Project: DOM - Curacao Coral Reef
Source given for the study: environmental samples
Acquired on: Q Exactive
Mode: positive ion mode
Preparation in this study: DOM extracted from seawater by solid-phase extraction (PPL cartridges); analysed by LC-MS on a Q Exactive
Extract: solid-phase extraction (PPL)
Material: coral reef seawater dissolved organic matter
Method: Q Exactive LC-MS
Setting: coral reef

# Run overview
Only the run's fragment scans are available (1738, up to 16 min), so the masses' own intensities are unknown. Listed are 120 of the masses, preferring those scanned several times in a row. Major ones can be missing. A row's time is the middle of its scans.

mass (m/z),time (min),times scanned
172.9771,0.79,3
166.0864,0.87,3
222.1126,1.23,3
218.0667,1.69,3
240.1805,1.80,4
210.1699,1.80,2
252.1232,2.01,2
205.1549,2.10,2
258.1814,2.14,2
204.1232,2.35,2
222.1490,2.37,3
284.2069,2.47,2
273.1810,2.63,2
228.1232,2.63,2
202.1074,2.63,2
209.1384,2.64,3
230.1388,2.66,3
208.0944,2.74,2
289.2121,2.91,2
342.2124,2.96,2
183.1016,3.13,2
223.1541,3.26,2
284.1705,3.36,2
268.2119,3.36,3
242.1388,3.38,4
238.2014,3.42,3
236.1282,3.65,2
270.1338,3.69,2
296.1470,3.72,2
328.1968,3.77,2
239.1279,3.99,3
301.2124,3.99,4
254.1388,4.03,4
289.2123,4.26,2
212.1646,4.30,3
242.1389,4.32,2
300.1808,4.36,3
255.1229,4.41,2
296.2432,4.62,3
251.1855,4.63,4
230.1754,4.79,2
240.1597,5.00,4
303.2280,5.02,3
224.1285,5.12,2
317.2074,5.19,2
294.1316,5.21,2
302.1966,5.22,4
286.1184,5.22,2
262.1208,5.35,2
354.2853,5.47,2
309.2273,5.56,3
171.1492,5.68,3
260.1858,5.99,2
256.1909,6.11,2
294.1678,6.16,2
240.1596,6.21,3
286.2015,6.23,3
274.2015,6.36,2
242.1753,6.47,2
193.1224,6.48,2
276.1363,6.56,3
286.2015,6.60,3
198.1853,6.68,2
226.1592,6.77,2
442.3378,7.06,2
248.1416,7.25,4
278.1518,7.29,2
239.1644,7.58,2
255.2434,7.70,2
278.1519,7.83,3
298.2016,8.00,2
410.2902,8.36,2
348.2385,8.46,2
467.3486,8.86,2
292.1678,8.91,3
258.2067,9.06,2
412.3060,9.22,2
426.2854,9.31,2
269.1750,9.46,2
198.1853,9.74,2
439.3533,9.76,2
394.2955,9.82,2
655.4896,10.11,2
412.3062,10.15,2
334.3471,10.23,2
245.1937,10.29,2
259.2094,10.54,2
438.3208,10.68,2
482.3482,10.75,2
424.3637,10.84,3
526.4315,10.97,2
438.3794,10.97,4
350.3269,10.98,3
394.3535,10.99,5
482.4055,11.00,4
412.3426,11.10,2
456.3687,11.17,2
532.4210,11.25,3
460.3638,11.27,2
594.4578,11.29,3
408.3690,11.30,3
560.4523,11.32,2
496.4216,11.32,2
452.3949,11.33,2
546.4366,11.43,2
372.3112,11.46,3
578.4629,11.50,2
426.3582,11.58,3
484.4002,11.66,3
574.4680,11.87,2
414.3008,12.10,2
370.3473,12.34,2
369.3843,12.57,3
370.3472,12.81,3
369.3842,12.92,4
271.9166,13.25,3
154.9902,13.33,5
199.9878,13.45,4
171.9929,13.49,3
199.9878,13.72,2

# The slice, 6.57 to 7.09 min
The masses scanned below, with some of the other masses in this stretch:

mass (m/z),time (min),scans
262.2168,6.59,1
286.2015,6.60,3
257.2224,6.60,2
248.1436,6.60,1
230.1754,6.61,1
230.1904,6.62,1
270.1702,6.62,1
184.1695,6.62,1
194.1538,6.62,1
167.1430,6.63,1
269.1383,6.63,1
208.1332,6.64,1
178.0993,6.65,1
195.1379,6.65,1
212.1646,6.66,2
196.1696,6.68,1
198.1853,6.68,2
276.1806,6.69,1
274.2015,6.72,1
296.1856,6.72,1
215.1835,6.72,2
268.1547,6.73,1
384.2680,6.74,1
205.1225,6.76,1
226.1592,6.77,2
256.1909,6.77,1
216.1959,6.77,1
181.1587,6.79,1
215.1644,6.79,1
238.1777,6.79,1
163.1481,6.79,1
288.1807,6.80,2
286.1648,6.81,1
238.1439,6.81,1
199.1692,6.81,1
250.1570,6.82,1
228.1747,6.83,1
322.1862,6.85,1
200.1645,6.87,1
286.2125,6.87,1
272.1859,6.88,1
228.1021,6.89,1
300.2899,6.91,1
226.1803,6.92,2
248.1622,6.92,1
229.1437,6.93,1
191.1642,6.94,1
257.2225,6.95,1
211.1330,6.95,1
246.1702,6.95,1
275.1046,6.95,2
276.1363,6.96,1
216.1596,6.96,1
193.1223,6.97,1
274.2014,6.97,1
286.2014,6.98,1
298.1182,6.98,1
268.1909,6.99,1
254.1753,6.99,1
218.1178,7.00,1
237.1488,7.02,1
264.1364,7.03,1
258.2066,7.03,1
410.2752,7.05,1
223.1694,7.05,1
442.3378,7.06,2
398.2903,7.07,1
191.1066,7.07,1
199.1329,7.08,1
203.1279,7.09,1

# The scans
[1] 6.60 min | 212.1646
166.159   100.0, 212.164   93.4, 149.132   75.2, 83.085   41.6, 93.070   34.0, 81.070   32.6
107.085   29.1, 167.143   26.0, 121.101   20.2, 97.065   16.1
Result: Composition C12H22NO2+; not identified further.
Annotated peaks:
- 81.070: C6H9+
- 83.085: C6H11+
- 93.070: C7H9+
- 97.065: C6H9O+
- 107.085: C8H11+
- 149.132: C11H17+ loss of CH5NO2
- 166.159: C11H20N+ loss of CH2O2
- 167.143: C11H19O+ loss of CH3NO
- 212.164: precursor

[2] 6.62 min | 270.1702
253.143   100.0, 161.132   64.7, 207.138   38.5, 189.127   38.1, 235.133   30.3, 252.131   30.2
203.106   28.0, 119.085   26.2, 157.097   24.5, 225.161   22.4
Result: Composition C14H24NO4+; not identified further.
Annotated peaks:
- 119.085: C9H11+
- 161.132: C12H17+
- 189.127: C13H17O+
- 203.106: C13H15O2+
- 207.138: C13H19O2+ loss of CH5NO2
- 235.133: C14H19O3+ loss of H2O + NH3
- 253.143: C14H21O4+ loss of NH3

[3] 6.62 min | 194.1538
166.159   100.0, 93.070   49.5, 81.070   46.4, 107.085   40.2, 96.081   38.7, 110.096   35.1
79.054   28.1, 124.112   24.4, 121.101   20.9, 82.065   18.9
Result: Composition C12H20NO+; not identified further.
Annotated peaks:
- 79.054: C6H7+
- 81.070: C6H9+
- 82.065: C5H8N+
- 93.070: C7H9+
- 96.081: C6H10N+ loss of C6H10O
- 107.085: C8H11+ loss of C4H9NO
- 110.096: C7H12N+ loss of C5H8O
- 124.112: C8H14N+ loss of C4H6O
- 166.159: C11H20N+ loss of CO

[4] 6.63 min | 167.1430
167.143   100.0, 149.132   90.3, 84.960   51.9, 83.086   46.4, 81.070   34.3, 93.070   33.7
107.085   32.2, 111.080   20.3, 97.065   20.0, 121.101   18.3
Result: Composition C11H19O+; not identified further. May be an in-source fragment.
Annotated peaks:
- 81.070: C6H9+ loss of C5H10O
- 83.086: C6H11+ loss of C5H8O
- 93.070: C7H9+ loss of C4H10O
- 97.065: C6H9O+ loss of C5H10
- 107.085: C8H11+ loss of C3H8O
- 111.080: C7H11O+ loss of C4H8
- 149.132: C11H17+ loss of H2O
- 167.143: precursor

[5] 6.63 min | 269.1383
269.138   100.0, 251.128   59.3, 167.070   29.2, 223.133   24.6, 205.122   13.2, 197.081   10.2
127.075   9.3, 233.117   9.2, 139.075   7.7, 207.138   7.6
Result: Composition C14H21O5+; not identified further.
Annotated peaks:
- 127.075: C7H11O2+
- 139.075: C8H11O2+
- 167.070: C9H11O3+
- 197.081: C10H13O4+ loss of C4H8O
- 205.122: C13H17O2+ loss of CH2O2 + H2O
- 207.138: C13H19O2+ loss of CH2O3
- 223.133: C13H19O3+ loss of CH2O2
- 233.117: C14H17O3+ loss of 2 H2O
- 251.128: C14H19O4+ loss of H2O
- 269.138: precursor

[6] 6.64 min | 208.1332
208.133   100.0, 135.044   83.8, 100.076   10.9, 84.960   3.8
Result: Composition C12H18NO2+; not identified further. Likely class: Benzene and substituted derivatives.
Annotated peaks:
- 100.076: C5H10NO+
- 135.044: C8H7O2+ loss of C4H11N
- 208.133: precursor

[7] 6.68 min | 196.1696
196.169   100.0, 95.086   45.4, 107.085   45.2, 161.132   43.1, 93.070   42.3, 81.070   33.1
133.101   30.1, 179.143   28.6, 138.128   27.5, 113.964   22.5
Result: Composition C12H22NO+; not identified further.
Annotated peaks:
- 81.070: C6H9+
- 93.070: C7H9+
- 95.086: C7H11+
- 107.085: C8H11+ loss of C4H11NO
- 133.101: C10H13+
- 138.128: C9H16N+ loss of C3H6O
- 161.132: C12H17+ loss of H2O + NH3
- 179.143: C12H19O+ loss of NH3
- 196.169: precursor

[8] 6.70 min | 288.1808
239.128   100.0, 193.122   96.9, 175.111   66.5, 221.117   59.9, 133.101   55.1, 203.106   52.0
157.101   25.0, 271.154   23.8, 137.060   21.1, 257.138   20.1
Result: Composition C14H26NO5+; not identified further.
Annotated peaks:
- 133.101: C10H13+
- 137.060: C8H9O2+
- 157.101: C12H13+
- 175.111: C12H15O+
- 193.122: C12H17O2+
- 203.106: C13H15O2+
- 221.117: C13H17O3+
- 239.128: C13H19O4+
- 257.138: C13H21O5+ loss of CH5N
- 271.154: C14H23O5+ loss of NH3

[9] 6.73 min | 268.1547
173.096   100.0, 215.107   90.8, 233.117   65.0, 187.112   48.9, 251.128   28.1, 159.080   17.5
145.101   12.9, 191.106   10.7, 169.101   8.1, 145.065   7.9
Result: Likely formula C14H18O4 ([M+NH4]+, ion C14H22NO4+).
Annotated peaks:
- 145.065: C10H9O+
- 145.101: C11H13+
- 159.080: C11H11O+
- 169.101: C13H13+
- 173.096: C12H13O+
- 187.112: C13H15O+
- 191.106: C12H15O2+ loss of C2H7NO2
- 215.107: C14H15O2+ loss of 2 H2O + NH3
- 233.117: C14H17O3+ loss of H2O + NH3
- 251.128: C14H19O4+ loss of NH3

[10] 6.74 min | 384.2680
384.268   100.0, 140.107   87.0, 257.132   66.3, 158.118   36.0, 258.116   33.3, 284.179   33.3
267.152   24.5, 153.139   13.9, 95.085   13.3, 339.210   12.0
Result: Ion formula probably C20H38N3O2S+.
Annotated peaks:
- 95.085: C7H11+
- 140.107: C8H14NO+
- 153.139: C9H17N2+
- 158.118: C8H16NO2+
- 257.132: C12H21N2O2S+
- 267.152: C14H23N2OS+
- 284.179: C14H26N3OS+
- 339.210: C18H31N2O2S+ loss of C2H7N
- 384.268: precursor

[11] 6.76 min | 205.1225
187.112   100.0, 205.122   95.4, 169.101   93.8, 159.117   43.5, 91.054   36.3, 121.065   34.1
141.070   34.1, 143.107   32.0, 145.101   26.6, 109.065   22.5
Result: Composition C13H17O2+; not identified further.
Annotated peaks:
- 91.054: C7H7+
- 109.065: C7H9O+ loss of C6H8O
- 121.065: C8H9O+ loss of C5H8O
- 141.070: C11H9+
- 145.101: C11H13+ loss of C2H4O2
- 159.117: C12H15+ loss of CH2O2
- 169.101: C13H13+ loss of 2 H2O
- 187.112: C13H15O+ loss of H2O
- 205.122: precursor

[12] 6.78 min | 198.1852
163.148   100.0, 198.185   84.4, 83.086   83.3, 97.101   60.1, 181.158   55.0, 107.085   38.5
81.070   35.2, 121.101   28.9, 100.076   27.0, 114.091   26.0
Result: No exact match. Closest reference: 3-hydroxylauric acid, CCCCCCCCCC(O)CC(=O)O ([M+H-H2O]+ 199.1693), shifted by -0.9840 (+HN -O). That gives C12H24NO+. Most simply O replaced by NH (such as acid to amide), position undetermined.
Annotated peaks:
- 81.070: C6H9+
- 83.086: C6H11+
- 97.101: C7H13+
- 100.076: C5H10NO+ loss of C7H14
- 107.085: C8H11+
- 114.091: C6H12NO+ loss of C6H12
- 163.148: C12H19+ loss of H2O + NH3
- 181.158: C12H21O+ loss of NH3
- 198.185: precursor

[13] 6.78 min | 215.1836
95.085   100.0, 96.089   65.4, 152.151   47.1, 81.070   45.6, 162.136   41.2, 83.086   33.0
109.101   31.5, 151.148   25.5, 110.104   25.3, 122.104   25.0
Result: Composition C12H24NO2+; not identified further. What was isolated is the M+1 isotope of that ion.

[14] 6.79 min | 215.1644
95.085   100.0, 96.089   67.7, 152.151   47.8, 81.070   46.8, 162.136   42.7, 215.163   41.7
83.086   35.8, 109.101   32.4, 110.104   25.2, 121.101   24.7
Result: Likely formula C12H22O3 ([M+H]+, ion C12H23O3+).
Annotated peaks:
- 81.070: C6H9+
- 83.086: C6H11+
- 95.085: C7H11+
- 109.101: C8H13+
- 215.163: precursor

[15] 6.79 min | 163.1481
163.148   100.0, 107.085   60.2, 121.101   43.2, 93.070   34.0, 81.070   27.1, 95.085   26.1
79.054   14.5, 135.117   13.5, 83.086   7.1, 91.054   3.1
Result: Composition C12H19+; not identified further. May be an in-source fragment.
Annotated peaks:
- 79.054: C6H7+ loss of C6H12
- 81.070: C6H9+ loss of C6H10
- 83.086: C6H11+ loss of C6H8
- 91.054: C7H7+ loss of C5H12
- 93.070: C7H9+ loss of C5H10
- 95.085: C7H11+ loss of C5H8
- 107.085: C8H11+ loss of C4H8
- 135.117: C10H15+ loss of C2H4
- 163.148: precursor

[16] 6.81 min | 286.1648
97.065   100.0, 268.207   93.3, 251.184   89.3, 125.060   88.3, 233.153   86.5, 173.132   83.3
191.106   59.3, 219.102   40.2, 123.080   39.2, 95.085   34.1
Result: Ion formula probably C14H24NO5+.
Annotated peaks:
- 95.085: C7H11+
- 97.065: C6H9O+
- 123.080: C8H11O+
- 125.060: C7H9O2+
- 173.132: C13H17+
- 191.106: C12H15O2+
- 219.102: C13H15O3+

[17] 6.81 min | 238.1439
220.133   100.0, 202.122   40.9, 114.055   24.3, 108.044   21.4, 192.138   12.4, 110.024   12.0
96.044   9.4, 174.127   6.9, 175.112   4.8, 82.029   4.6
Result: Ion formula probably C13H20NO3+. Another ion of the same compound would help confirm this.
Annotated peaks:
- 82.029: C4H4NO+
- 96.044: C5H6NO+
- 108.044: C6H6NO+
- 110.024: C5H4NO2+
- 114.055: C5H8NO2+
- 174.127: C12H16N+ loss of CH2O2 + H2O
- 175.112: C12H15O+ loss of CH5NO2
- 192.138: C12H18NO+ loss of CH2O2
- 202.122: C13H16NO+ loss of 2 H2O
- 220.133: C13H18NO2+ loss of H2O

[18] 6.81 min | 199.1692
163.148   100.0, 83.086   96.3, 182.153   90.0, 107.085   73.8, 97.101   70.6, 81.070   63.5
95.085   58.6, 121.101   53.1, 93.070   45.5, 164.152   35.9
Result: Neutral losses: 2 H2O to 163.148. Fragments with one fitting formula: 97.101 C7H13+, 95.085 C7H11+, 83.086 C6H11+, 81.070 C6H9+.

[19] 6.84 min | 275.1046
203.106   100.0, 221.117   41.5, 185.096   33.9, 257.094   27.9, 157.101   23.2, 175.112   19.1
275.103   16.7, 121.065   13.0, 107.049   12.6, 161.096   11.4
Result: Ion formula probably C13H20ClO4+. This spectrum alone may not be enough to confirm it.
Annotated peaks:
- 107.049: C7H7O+
- 121.065: C8H9O+
- 157.101: C12H13+
- 161.096: C11H13O+
- 175.112: C12H15O+
- 185.096: C13H13O+
- 203.106: C13H15O2+
- 221.117: C13H17O3+
- 257.094: C13H18ClO3+ loss of H2O
- 275.103: precursor

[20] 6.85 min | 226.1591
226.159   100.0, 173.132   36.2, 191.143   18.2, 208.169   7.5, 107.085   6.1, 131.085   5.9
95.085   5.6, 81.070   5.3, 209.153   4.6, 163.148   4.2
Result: Composition C16H20N+; not identified further.
Annotated peaks:
- 81.070: C6H9+
- 95.085: C7H11+
- 107.085: C8H11+
- 131.085: C10H11+ loss of C6H9N
- 173.132: C13H17+ loss of C3H3N
- 226.159: precursor

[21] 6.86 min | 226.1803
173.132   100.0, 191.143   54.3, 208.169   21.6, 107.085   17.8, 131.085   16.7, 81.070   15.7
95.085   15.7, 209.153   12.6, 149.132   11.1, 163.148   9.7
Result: Composition C13H24NO2+; not identified further.
Annotated peaks:
- 81.070: C6H9+
- 95.085: C7H11+
- 107.085: C8H11+
- 131.085: C10H11+
- 149.132: C11H17+ loss of C2H7NO2
- 163.148: C12H19+ loss of CH5NO2
- 173.132: C13H17+ loss of 2 H2O + NH3
- 191.143: C13H19O+ loss of H2O + NH3
- 208.169: C13H22NO+ loss of H2O
- 209.153: C13H21O2+ loss of NH3

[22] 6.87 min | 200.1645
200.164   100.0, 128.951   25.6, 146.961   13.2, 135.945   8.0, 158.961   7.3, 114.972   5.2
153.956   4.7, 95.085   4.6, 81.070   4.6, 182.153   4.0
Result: Composition C11H22NO2+; not identified further. A better scan would help confirm this.

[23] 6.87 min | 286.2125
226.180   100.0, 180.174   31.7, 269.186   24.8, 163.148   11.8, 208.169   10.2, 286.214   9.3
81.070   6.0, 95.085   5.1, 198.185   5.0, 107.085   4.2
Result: Likely formula C14H27N3O3 ([M+H]+, ion C14H28N3O3+).
Annotated peaks:
- 81.070: C6H9+
- 95.085: C7H11+
- 107.085: C8H11+
- 163.148: C12H19+
- 180.174: C12H22N+
- 198.185: C12H24NO+ loss of C2H4N2O2
- 208.169: C13H22NO+ loss of CH6N2O2
- 226.180: C13H24NO2+ loss of CH4N2O
- 269.186: C14H25N2O3+ loss of NH3
- 286.214: precursor

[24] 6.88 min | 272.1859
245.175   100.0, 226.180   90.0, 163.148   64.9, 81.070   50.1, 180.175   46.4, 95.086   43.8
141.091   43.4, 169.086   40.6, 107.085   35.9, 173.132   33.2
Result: Composition C14H26NO4+; not identified further.
Annotated peaks:
- 81.070: C6H9+
- 95.086: C7H11+
- 107.085: C8H11+
- 141.091: C8H13O2+
- 163.148: C12H19+
- 169.086: C9H13O3+
- 173.132: C13H17+
- 180.175: C12H22N+ loss of C2H4O4
- 226.180: C13H24NO2+ loss of CH2O2
- 245.175: C13H25O4+ loss of HCN

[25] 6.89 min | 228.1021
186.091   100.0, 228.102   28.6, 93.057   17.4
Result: Composition C14H14NO2+; not identified further.
Annotated peaks:
- 93.057: C6H7N+•
- 186.091: C12H12NO+ loss of C2H2O
- 228.102: precursor

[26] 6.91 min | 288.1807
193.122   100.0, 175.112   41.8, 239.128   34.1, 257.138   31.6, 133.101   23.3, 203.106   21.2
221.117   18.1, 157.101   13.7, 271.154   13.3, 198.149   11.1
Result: Composition C14H26NO5+; not identified further.
Annotated peaks:
- 133.101: C10H13+
- 157.101: C12H13+
- 175.112: C12H15O+
- 193.122: C12H17O2+
- 198.149: C11H20NO2+ loss of C3H6O3
- 203.106: C13H15O2+
- 221.117: C13H17O3+
- 239.128: C13H19O4+
- 257.138: C13H21O5+ loss of CH5N
- 271.154: C14H23O5+ loss of NH3

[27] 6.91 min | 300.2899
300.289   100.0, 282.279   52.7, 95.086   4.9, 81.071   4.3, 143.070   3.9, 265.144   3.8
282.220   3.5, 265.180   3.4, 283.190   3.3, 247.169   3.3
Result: Likely formula C18H37NO2 ([M+H]+, ion C18H38NO2+).
Annotated peaks:
- 81.071: C6H9+
- 95.086: C7H11+
- 282.279: C18H36NO+ loss of H2O
- 300.289: precursor

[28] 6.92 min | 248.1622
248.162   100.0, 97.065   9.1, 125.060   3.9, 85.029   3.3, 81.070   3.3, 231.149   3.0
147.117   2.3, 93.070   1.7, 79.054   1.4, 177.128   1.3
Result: Composition C13H23NNaO2+; not identified further. Another ion of the same compound would help confirm this.
Annotated peaks:
- 79.054: C6H7+
- 81.070: C6H9+
- 85.029: C4H5O2+
- 93.070: C7H9+
- 97.065: C6H9O+
- 125.060: C7H9O2+
- 147.117: C11H15+
- 248.162: precursor

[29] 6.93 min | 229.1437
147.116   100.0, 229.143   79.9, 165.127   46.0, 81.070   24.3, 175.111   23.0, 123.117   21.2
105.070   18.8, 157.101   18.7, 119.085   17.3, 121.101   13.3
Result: [M+H]+ of C12H20O4. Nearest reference: FA 12:2;O2; the fit is partial. The places of the oxygens and of any double bond are not determined.
Annotated peaks:
- 81.070: C6H9+
- 105.070: C8H9+
- 119.085: C9H11+
- 123.117: C9H15+
- 147.116: C11H15+
- 157.101: C12H13+
- 165.127: C11H17O+ loss of CH2O2 + H2O
- 175.111: C12H15O+ loss of 3 H2O
- 229.143: precursor

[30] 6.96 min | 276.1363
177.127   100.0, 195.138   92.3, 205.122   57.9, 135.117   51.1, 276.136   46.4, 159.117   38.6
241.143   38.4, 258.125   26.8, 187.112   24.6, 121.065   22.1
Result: Ion formula probably C13H23ClNO3+. Another ion of the same compound would help confirm this.
Annotated peaks:
- 121.065: C8H9O+
- 135.117: C10H15+
- 159.117: C12H15+
- 177.127: C12H17O+
- 195.138: C12H19O2+ loss of CH4ClNO
- 258.125: C13H21ClNO2+ loss of H2O
- 276.136: precursor

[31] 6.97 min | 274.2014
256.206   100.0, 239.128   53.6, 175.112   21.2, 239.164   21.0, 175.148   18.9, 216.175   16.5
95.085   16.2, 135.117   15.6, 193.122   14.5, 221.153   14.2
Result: Likely formula C14H24O4 ([M+NH4]+, ion C14H28NO4+). A better scan would help confirm this.
Annotated peaks:
- 95.085: C7H11+
- 135.117: C10H15+
- 175.112: C12H15O+
- 175.148: C13H19+
- 193.122: C12H17O2+
- 221.153: C14H21O2+ loss of 2 H2O + NH3
- 239.164: C14H23O3+ loss of H2O + NH3

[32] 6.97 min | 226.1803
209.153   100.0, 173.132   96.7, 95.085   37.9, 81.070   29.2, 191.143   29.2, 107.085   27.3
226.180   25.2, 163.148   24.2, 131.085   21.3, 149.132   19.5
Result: Composition C13H24NO2+; not identified further.
Annotated peaks:
- 81.070: C6H9+
- 95.085: C7H11+
- 107.085: C8H11+
- 131.085: C10H11+
- 149.132: C11H17+ loss of C2H7NO2
- 163.148: C12H19+ loss of CH5NO2
- 173.132: C13H17+ loss of 2 H2O + NH3
- 191.143: C13H19O+ loss of H2O + NH3
- 209.153: C13H21O2+ loss of NH3
- 226.180: precursor

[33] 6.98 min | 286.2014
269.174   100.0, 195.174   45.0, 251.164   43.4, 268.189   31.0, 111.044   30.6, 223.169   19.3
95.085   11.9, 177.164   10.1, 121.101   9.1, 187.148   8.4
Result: Likely formula C15H24O4 ([M+NH4]+, ion C15H28NO4+).
Annotated peaks:
- 95.085: C7H11+
- 111.044: C6H7O2+
- 177.164: C13H21+
- 187.148: C14H19+
- 195.174: C13H23O+ loss of C2H5NO3
- 223.169: C14H23O2+ loss of CH5NO2
- 251.164: C15H23O3+ loss of H2O + NH3
- 269.174: C15H25O4+ loss of NH3

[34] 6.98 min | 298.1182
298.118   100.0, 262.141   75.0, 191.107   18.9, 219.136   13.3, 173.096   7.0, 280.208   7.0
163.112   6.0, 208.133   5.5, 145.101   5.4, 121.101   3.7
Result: Ion formula probably C13H22ClNNaO3+.
Annotated peaks:
- 145.101: C11H13+
- 163.112: C11H15O+
- 173.096: C12H13O+
- 191.107: C12H15O2+
- 208.133: C12H18NO2+
- 219.136: C12H20NaO2+ loss of CH2ClNO
- 262.141: C13H21NNaO3+ loss of HCl
- 298.118: precursor

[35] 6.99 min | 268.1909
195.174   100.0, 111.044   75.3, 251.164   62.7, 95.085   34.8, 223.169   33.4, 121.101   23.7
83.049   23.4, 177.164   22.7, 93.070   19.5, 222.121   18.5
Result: Composition C15H26NO3+; not identified further.
Annotated peaks:
- 83.049: C5H7O+
- 93.070: C7H9+
- 95.085: C7H11+
- 111.044: C6H7O2+
- 177.164: C13H21+ loss of C2H5NO3
- 195.174: C13H23O+ loss of C2H3NO2
- 223.169: C14H23O2+ loss of CH3NO
- 251.164: C15H23O3+ loss of NH3

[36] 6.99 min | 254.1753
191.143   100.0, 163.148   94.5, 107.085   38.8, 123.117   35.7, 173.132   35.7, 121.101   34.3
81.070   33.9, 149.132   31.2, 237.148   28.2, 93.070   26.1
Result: Composition C14H24NO3+; not identified further.
Annotated peaks:
- 81.070: C6H9+
- 93.070: C7H9+
- 107.085: C8H11+
- 123.117: C9H15+
- 149.132: C11H17+
- 163.148: C12H19+ loss of C2H5NO3
- 173.132: C13H17+
- 191.143: C13H19O+ loss of CH5NO2
- 237.148: C14H21O3+ loss of NH3

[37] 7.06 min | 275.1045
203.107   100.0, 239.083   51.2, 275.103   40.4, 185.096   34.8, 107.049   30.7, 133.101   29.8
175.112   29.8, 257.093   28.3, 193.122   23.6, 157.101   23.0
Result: Likely formula C14H20O3 ([M+K]+, ion C14H20KO3+). Another ion of the same compound would help confirm this.
Annotated peaks:
- 107.049: C7H7O+
- 133.101: C10H13+
- 157.101: C12H13+
- 175.112: C12H15O+ loss of C2H5KO2
- 185.096: C13H13O+
- 193.122: C12H17O2+ loss of C2H3KO
- 203.107: C13H15O2+
- 239.083: C14H16KO+ loss of 2 H2O
- 257.093: C14H18KO2+ loss of H2O
- 275.103: precursor

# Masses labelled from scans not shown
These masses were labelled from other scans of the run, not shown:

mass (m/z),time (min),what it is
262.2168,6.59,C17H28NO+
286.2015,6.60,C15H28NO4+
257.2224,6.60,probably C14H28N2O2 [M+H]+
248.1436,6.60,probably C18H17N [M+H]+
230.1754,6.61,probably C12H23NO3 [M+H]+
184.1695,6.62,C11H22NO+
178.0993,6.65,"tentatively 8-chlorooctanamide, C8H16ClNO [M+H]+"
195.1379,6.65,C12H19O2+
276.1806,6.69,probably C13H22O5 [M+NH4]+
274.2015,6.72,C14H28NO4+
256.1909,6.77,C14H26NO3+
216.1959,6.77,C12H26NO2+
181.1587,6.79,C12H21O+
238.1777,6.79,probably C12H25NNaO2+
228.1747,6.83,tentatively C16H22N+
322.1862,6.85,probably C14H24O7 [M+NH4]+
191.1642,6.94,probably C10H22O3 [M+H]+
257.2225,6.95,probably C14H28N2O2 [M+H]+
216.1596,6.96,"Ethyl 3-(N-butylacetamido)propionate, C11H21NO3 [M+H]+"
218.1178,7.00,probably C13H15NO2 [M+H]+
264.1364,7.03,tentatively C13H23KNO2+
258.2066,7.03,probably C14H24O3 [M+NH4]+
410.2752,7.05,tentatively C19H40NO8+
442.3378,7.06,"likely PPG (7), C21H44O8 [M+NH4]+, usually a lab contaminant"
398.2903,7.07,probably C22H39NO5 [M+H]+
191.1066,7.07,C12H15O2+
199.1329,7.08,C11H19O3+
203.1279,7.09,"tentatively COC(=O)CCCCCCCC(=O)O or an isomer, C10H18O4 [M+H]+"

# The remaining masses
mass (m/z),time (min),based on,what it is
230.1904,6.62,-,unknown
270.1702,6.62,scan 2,C14H24NO4+
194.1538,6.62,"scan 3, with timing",probably [M+H-2H2O]+ of the molecule that gives 230.1754 (C12H23NO3)
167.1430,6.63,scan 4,C11H19O+
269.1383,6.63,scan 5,C14H21O5+
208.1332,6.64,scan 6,C12H18NO2+
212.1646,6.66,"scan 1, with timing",probably [M+H-H2O]+ of the molecule that gives 230.1754 (C12H23NO3)
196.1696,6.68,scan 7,C12H22NO+
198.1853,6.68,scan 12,C12H24NO+
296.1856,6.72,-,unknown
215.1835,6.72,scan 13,perhaps an isotope peak of C12H24NO2+
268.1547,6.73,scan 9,probably C14H18O4 [M+NH4]+
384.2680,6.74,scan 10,tentatively C20H38N3O2S+
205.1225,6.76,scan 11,C13H17O2+
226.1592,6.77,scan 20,C16H20N+
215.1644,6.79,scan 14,probably C12H22O3 [M+H]+
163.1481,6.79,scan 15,C12H19+
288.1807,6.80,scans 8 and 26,C14H26NO5+
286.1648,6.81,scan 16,tentatively C14H24NO5+
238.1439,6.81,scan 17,tentatively C13H20NO3+
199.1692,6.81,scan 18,unknown
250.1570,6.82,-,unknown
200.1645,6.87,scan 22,probably C11H22NO2+
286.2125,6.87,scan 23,probably C14H27N3O3 [M+H]+
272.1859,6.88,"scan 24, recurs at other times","C14H26NO4+ (perhaps background, or a peak's tail)"
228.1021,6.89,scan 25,C14H14NO2+
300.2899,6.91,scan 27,probably C18H37NO2 [M+H]+
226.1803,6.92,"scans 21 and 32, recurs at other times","C13H24NO2+ (perhaps background, or a peak's tail)"
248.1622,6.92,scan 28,probably C13H23NNaO2+
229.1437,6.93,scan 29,"tentatively FA 12:2;O2 or an isomer, C12H20O4 [M+H]+"
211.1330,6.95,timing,probably [M+H-H2O]+ of the molecule that gives 229.1437 (tentatively FA 12:2;O2 or an isomer)
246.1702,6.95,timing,probably [M+NH4]+ of the molecule that gives 229.1437 (tentatively FA 12:2;O2 or an isomer)
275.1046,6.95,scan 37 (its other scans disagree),probably C14H20O3 [M+K]+
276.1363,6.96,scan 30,tentatively C13H23ClNO3+
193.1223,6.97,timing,probably [M+H-2H2O]+ of the molecule that gives 229.1437 (tentatively FA 12:2;O2 or an isomer)
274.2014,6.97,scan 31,probably C14H24O4 [M+NH4]+
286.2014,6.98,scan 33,probably C15H24O4 [M+NH4]+
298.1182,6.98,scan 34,tentatively C13H22ClNNaO3+
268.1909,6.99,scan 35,C15H26NO3+
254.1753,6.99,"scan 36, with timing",probably [M+NH4]+ of the molecule that gives 275.1046 (C14H20O3)
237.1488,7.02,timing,probably [M+H]+ of the molecule that gives 275.1046 (C14H20O3)
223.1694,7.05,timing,probably [M+H-H2O]+ of the molecule that gives 258.2066 (C14H24O3)

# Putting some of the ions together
- At 6.61 min, 3 masses probably come from one molecule, C12H23NO3: 230.1754 [M+H]+, 212.1646 [M+H-H2O]+ and 194.1538 [M+H-2H2O]+.
- At 6.93 min, 4 masses probably come from one molecule, tentatively FA 12:2;O2 or an isomer (C12H20O4): 229.1437 [M+H]+, 246.1702 [M+NH4]+, 211.1330 [M+H-H2O]+ and 193.1223 [M+H-2H2O]+.
- At 6.95 min, 3 masses probably come from one molecule, C14H20O3: 275.1046 [M+K]+, 237.1488 [M+H]+ and 254.1753 [M+NH4]+.
- At 7.03 min, 2 masses probably come from one molecule, C14H24O3: 258.2066 [M+NH4]+ and 223.1694 [M+H-H2O]+.